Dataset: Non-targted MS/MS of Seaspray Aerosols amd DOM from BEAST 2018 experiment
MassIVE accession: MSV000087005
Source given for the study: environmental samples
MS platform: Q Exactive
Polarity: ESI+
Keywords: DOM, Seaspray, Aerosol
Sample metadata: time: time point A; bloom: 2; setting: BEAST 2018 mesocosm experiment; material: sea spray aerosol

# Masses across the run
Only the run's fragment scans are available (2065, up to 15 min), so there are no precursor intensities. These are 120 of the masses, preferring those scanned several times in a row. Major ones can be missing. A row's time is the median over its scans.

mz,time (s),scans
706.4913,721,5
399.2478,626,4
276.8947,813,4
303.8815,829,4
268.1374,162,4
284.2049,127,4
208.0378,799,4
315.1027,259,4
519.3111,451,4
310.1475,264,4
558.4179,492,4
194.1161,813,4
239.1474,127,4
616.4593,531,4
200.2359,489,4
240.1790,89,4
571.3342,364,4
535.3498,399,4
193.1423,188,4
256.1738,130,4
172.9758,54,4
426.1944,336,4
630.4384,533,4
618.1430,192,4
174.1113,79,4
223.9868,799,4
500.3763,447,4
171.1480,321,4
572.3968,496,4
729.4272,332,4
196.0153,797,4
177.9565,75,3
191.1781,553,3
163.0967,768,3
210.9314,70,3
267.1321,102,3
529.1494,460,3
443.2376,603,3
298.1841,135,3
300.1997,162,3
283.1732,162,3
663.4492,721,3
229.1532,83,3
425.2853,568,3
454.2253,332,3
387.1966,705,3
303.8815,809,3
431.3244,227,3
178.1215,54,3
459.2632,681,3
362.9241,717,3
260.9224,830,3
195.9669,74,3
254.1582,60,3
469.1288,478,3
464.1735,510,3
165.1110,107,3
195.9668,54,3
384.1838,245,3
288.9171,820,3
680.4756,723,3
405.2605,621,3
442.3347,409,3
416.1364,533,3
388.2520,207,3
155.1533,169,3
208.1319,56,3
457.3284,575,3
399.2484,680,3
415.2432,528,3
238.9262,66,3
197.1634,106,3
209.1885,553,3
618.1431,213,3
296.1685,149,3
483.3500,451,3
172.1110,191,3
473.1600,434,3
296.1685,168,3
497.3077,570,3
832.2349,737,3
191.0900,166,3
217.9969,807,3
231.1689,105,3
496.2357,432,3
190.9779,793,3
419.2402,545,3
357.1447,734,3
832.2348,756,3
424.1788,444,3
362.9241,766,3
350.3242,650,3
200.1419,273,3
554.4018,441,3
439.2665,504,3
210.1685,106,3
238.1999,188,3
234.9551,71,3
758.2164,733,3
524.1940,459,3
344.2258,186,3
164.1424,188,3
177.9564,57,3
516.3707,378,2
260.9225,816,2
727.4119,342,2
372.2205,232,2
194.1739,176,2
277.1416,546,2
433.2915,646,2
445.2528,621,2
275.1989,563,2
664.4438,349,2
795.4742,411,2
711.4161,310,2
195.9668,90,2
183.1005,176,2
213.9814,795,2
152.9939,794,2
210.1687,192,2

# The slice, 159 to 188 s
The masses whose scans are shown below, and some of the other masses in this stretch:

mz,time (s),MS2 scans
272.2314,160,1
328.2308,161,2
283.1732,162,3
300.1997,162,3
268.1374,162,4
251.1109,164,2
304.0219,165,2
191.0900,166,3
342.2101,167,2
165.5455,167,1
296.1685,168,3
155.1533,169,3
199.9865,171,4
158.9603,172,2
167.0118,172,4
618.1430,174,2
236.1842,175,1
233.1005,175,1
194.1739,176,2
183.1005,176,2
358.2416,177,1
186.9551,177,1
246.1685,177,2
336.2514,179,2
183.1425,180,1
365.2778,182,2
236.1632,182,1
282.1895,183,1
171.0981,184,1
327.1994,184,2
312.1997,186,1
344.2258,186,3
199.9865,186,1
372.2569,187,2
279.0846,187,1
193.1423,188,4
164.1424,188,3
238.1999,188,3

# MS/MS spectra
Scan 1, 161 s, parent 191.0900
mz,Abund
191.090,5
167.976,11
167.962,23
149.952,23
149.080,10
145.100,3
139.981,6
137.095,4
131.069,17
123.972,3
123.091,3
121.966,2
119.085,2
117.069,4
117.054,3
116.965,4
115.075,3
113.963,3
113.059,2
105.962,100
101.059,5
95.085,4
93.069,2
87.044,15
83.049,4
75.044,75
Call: The ion is C8H15O5+. Possibly formed in the source. Much of the strong signal is not assigned to this ion.

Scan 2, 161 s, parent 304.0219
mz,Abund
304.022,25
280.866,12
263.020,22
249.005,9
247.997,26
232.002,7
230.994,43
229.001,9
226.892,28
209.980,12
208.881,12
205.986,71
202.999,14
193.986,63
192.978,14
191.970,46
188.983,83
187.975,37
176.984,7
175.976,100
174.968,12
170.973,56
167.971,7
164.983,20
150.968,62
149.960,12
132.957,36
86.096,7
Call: Likely inorganic or metal-containing ion. (p = 0.80)

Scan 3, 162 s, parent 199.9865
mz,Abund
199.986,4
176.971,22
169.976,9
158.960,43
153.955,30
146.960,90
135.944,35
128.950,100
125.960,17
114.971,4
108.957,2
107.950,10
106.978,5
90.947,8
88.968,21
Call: Likely inorganic or metal-containing ion. (p = 0.80)

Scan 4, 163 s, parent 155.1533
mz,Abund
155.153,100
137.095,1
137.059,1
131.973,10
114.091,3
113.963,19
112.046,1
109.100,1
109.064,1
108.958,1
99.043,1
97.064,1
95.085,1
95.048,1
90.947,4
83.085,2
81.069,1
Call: Low-mass fragments fit 95.085 C7H11+, 83.085 C6H11+.

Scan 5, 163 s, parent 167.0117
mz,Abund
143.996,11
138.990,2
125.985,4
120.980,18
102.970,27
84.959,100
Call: Likely inorganic or metal-containing ion. (p = 0.80)

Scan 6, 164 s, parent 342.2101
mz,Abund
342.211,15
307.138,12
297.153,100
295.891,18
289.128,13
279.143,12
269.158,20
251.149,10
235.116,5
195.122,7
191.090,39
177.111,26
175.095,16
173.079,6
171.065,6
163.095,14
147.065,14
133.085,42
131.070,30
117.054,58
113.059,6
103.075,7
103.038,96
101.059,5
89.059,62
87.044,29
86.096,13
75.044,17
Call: Tentative composition C14H32NO8+. (p = 0.65).
Peaks: 75.044 = C3H7O2+; 87.044 = C4H7O2+; 89.059 = C4H9O2+; 101.059 = C5H9O2+; 103.038 = C4H7O3+; 103.075 = C5H11O2+; 113.059 = C6H9O2+; 117.054 = C5H9O3+; 131.070 = C6H11O3+; 133.085 = C6H13O3+; 147.065 = C6H11O4+; 163.095 = C7H15O4+; 171.065 = C8H11O4+; 173.079 = C8H13O4+; 175.095 = C8H15O4+; 177.111 = C8H17O4+; 195.122 = C8H19O5+; 269.158 = C11H25O7+ (loss of C3H7NO); 297.153 = C12H25O8+ (loss of C2H7N); 342.211 = C14H32NO8+ precursor

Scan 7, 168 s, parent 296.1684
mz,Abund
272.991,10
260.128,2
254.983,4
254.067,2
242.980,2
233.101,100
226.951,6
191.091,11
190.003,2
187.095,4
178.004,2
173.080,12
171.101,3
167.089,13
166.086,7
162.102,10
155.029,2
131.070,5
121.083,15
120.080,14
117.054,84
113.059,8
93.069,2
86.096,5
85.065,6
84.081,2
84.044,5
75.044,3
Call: C12H26NO7+; most likely C12H22O7 as [M+NH4]+. No structure assigned. (p = 0.81).
Peaks: 85.065 = C5H9O+; 113.059 = C6H9O2+; 117.054 = C5H9O3+; 131.070 = C6H11O3+; 187.095 = C9H15O4+; 191.091 = C8H15O5+; 233.101 = C10H17O6+

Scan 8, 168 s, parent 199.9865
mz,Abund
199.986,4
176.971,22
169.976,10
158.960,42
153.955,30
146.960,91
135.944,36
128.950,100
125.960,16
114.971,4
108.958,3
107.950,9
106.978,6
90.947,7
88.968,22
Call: Likely inorganic or metal-containing ion. (p = 0.80)

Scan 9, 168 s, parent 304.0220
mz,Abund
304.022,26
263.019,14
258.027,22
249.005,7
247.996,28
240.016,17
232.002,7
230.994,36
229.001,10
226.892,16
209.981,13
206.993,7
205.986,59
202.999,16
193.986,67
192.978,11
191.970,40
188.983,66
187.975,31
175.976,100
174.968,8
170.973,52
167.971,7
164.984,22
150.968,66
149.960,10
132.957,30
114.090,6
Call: Likely inorganic or metal-containing ion. (p = 0.80)

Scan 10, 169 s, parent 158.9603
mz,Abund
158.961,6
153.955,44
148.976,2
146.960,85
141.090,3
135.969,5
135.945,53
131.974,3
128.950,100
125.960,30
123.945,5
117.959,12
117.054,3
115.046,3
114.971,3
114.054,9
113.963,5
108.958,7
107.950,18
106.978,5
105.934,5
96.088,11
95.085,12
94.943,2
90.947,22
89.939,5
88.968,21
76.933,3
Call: Likely inorganic or metal-containing ion. (p = 0.80)

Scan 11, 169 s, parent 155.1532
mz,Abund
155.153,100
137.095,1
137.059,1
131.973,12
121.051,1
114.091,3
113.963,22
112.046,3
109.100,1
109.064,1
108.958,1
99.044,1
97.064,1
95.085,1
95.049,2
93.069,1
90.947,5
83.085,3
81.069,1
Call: Low-mass fragments fit 109.100 C8H13+, 95.085 C7H11+, 83.085 C6H11+, 81.069 C6H9+.

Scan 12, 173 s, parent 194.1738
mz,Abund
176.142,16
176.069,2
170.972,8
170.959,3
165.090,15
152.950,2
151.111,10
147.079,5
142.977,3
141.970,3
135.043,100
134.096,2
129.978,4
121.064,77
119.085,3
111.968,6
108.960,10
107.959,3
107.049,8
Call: Unassigned.

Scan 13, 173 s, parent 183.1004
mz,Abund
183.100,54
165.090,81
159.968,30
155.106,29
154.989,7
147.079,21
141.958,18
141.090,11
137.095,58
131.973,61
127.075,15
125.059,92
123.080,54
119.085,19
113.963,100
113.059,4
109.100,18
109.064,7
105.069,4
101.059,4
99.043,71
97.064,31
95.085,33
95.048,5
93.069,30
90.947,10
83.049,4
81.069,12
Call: C10H15O3+; most likely C10H14O3 as [M+H]+. No structure assigned. (p = 0.84).
Peaks: 81.069 = C6H9+; 83.049 = C5H7O+; 93.069 = C7H9+ (loss of C3H6O3); 95.048 = C6H7O+ (loss of C4H8O2); 95.085 = C7H11+ (loss of C3H4O3); 97.064 = C6H9O+ (loss of C4H6O2); 99.043 = C5H7O2+ (loss of C5H8O); 101.059 = C5H9O2+ (loss of C5H6O); 105.069 = C8H9+ (loss of C2H6O3); 109.064 = C7H9O+ (loss of C3H6O2); 109.100 = C8H13+ (loss of C2H2O3); 119.085 = C9H11+ (loss of CH2O2 + H2O); 123.080 = C8H11O+ (loss of C2H4O2); 125.059 = C7H9O2+ (loss of C3H6O); 127.075 = C7H11O2+ (loss of C3H4O); 137.095 = C9H13O+ (loss of CH2O2); 141.090 = C8H13O2+ (loss of C2H2O); 147.079 = C10H11O+ (loss of 2 H2O); 155.106 = C9H15O2+ (loss of CO); 165.090 = C10H13O2+ (loss of H2O); 183.100 = C10H15O3+ precursor

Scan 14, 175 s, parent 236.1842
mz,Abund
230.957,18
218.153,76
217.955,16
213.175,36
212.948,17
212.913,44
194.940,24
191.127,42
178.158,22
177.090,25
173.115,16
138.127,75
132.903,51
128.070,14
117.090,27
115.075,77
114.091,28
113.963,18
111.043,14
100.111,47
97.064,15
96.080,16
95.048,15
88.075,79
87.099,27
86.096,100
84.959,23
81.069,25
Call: Tentative composition C11H26NO4+. (p = 0.65).
Peaks: 81.069 = C6H9+; 95.048 = C6H7O+; 97.064 = C6H9O+; 111.043 = C6H7O2+; 115.075 = C6H11O2+; 117.090 = C6H13O2+; 173.115 = C9H17O3+; 191.127 = C9H19O4+ (loss of C2H7N)

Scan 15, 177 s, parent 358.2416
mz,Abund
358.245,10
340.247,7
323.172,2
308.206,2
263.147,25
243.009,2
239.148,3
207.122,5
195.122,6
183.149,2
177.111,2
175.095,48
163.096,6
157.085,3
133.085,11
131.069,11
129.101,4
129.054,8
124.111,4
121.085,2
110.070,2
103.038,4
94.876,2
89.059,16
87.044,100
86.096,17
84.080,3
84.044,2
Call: Low-mass fragments fit 133.085 C6H13O3+, 129.054 C6H9O3+, 89.059 C4H9O2+, 87.044 C4H7O2+, 86.096 C5H12N+.

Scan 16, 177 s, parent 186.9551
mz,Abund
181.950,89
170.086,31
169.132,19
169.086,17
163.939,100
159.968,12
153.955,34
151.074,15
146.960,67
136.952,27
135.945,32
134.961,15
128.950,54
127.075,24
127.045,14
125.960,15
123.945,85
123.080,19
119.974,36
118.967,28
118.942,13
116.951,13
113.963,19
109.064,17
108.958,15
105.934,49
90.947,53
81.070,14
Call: Likely inorganic or metal-containing ion. (p = 0.80)

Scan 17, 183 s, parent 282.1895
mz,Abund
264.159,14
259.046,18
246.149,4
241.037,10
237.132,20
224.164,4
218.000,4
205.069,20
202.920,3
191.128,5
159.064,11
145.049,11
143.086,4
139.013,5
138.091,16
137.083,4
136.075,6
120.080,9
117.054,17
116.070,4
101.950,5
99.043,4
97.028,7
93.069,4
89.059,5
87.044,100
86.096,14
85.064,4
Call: C12H28NO6+; most likely C12H24O6 as [M+NH4]+. No structure assigned. (p = 0.76).
Peaks: 87.044 = C4H7O2+; 89.059 = C4H9O2+; 97.028 = C5H5O2+; 117.054 = C5H9O3+; 145.049 = C6H9O4+; 237.132 = C10H21O6+ (loss of C2H7N)

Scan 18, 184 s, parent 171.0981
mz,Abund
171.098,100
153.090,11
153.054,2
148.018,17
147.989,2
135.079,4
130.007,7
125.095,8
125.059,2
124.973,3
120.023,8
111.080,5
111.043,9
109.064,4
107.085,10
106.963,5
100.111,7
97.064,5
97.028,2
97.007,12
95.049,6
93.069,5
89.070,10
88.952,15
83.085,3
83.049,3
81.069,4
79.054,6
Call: Low-mass fragments fit 125.059 C7H9O2+, 111.043 C6H7O2+, 97.064 C6H9O+, 97.028 C5H5O2+, 95.049 C6H7O+.

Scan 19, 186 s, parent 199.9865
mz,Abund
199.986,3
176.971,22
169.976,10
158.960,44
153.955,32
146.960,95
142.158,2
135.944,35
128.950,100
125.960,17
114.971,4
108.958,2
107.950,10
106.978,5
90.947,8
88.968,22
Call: Likely inorganic or metal-containing ion. (p = 0.80)

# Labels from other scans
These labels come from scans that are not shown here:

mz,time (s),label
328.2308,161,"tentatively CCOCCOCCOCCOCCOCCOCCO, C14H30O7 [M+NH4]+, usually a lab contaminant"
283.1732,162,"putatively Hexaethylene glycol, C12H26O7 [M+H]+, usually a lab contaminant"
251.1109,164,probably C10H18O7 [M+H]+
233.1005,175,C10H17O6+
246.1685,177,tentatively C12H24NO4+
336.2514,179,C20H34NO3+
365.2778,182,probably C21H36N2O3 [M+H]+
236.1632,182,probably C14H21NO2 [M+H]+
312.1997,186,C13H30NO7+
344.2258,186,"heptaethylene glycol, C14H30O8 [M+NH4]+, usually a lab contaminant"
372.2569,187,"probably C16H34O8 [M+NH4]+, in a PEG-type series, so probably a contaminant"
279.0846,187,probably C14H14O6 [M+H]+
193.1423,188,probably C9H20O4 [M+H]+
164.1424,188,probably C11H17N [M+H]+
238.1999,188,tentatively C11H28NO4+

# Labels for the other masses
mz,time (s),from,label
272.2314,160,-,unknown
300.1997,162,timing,"probably [M+NH4]+ of the molecule that gives 283.1732 (putatively Hexaethylene glycol), usually a lab contaminant"
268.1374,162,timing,probably [M+NH4]+ of the molecule that gives 251.1109 (C10H18O7)
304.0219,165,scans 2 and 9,probably an inorganic or metal-containing ion
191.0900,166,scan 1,probably C8H15O5+ (the spectrum may be mixed)
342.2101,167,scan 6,"tentatively C14H32NO8+, in a PEG-type series, so probably a contaminant"
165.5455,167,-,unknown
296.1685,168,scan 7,probably C12H22O7 [M+NH4]+
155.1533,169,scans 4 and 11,unknown
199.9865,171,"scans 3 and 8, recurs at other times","probably an inorganic or metal-containing ion (perhaps background, or a peak's tail)"
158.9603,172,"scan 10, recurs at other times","probably an inorganic or metal-containing ion (perhaps background, or a peak's tail)"
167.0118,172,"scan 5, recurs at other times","probably an inorganic or metal-containing ion (perhaps background, or a peak's tail)"
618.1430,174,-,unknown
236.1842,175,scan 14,tentatively C11H26NO4+
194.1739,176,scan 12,unknown
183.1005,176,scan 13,probably C10H14O3 [M+H]+
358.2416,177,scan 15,unknown
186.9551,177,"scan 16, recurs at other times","probably an inorganic or metal-containing ion (perhaps background, or a peak's tail)"
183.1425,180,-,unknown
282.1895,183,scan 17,probably C12H24O6 [M+NH4]+
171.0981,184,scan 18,unknown
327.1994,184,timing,"probably [M+H]+ of the molecule that gives 344.2258 (heptaethylene glycol), usually a lab contaminant"
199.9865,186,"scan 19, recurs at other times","probably an inorganic or metal-containing ion (perhaps background, or a peak's tail)"

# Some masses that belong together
- At 162 s, 2 masses probably come from one molecule, putatively Hexaethylene glycol (C12H26O7), usually a lab contaminant: 283.1732 [M+H]+ and 300.1997 [M+NH4]+.
- At 164 s, 2 masses probably come from one molecule, C10H18O7: 251.1109 [M+H]+ and 268.1374 [M+NH4]+.
- At 186 s, 2 masses probably come from one molecule, heptaethylene glycol (C14H30O8), usually a lab contaminant: 344.2258 [M+NH4]+ and 327.1994 [M+H]+.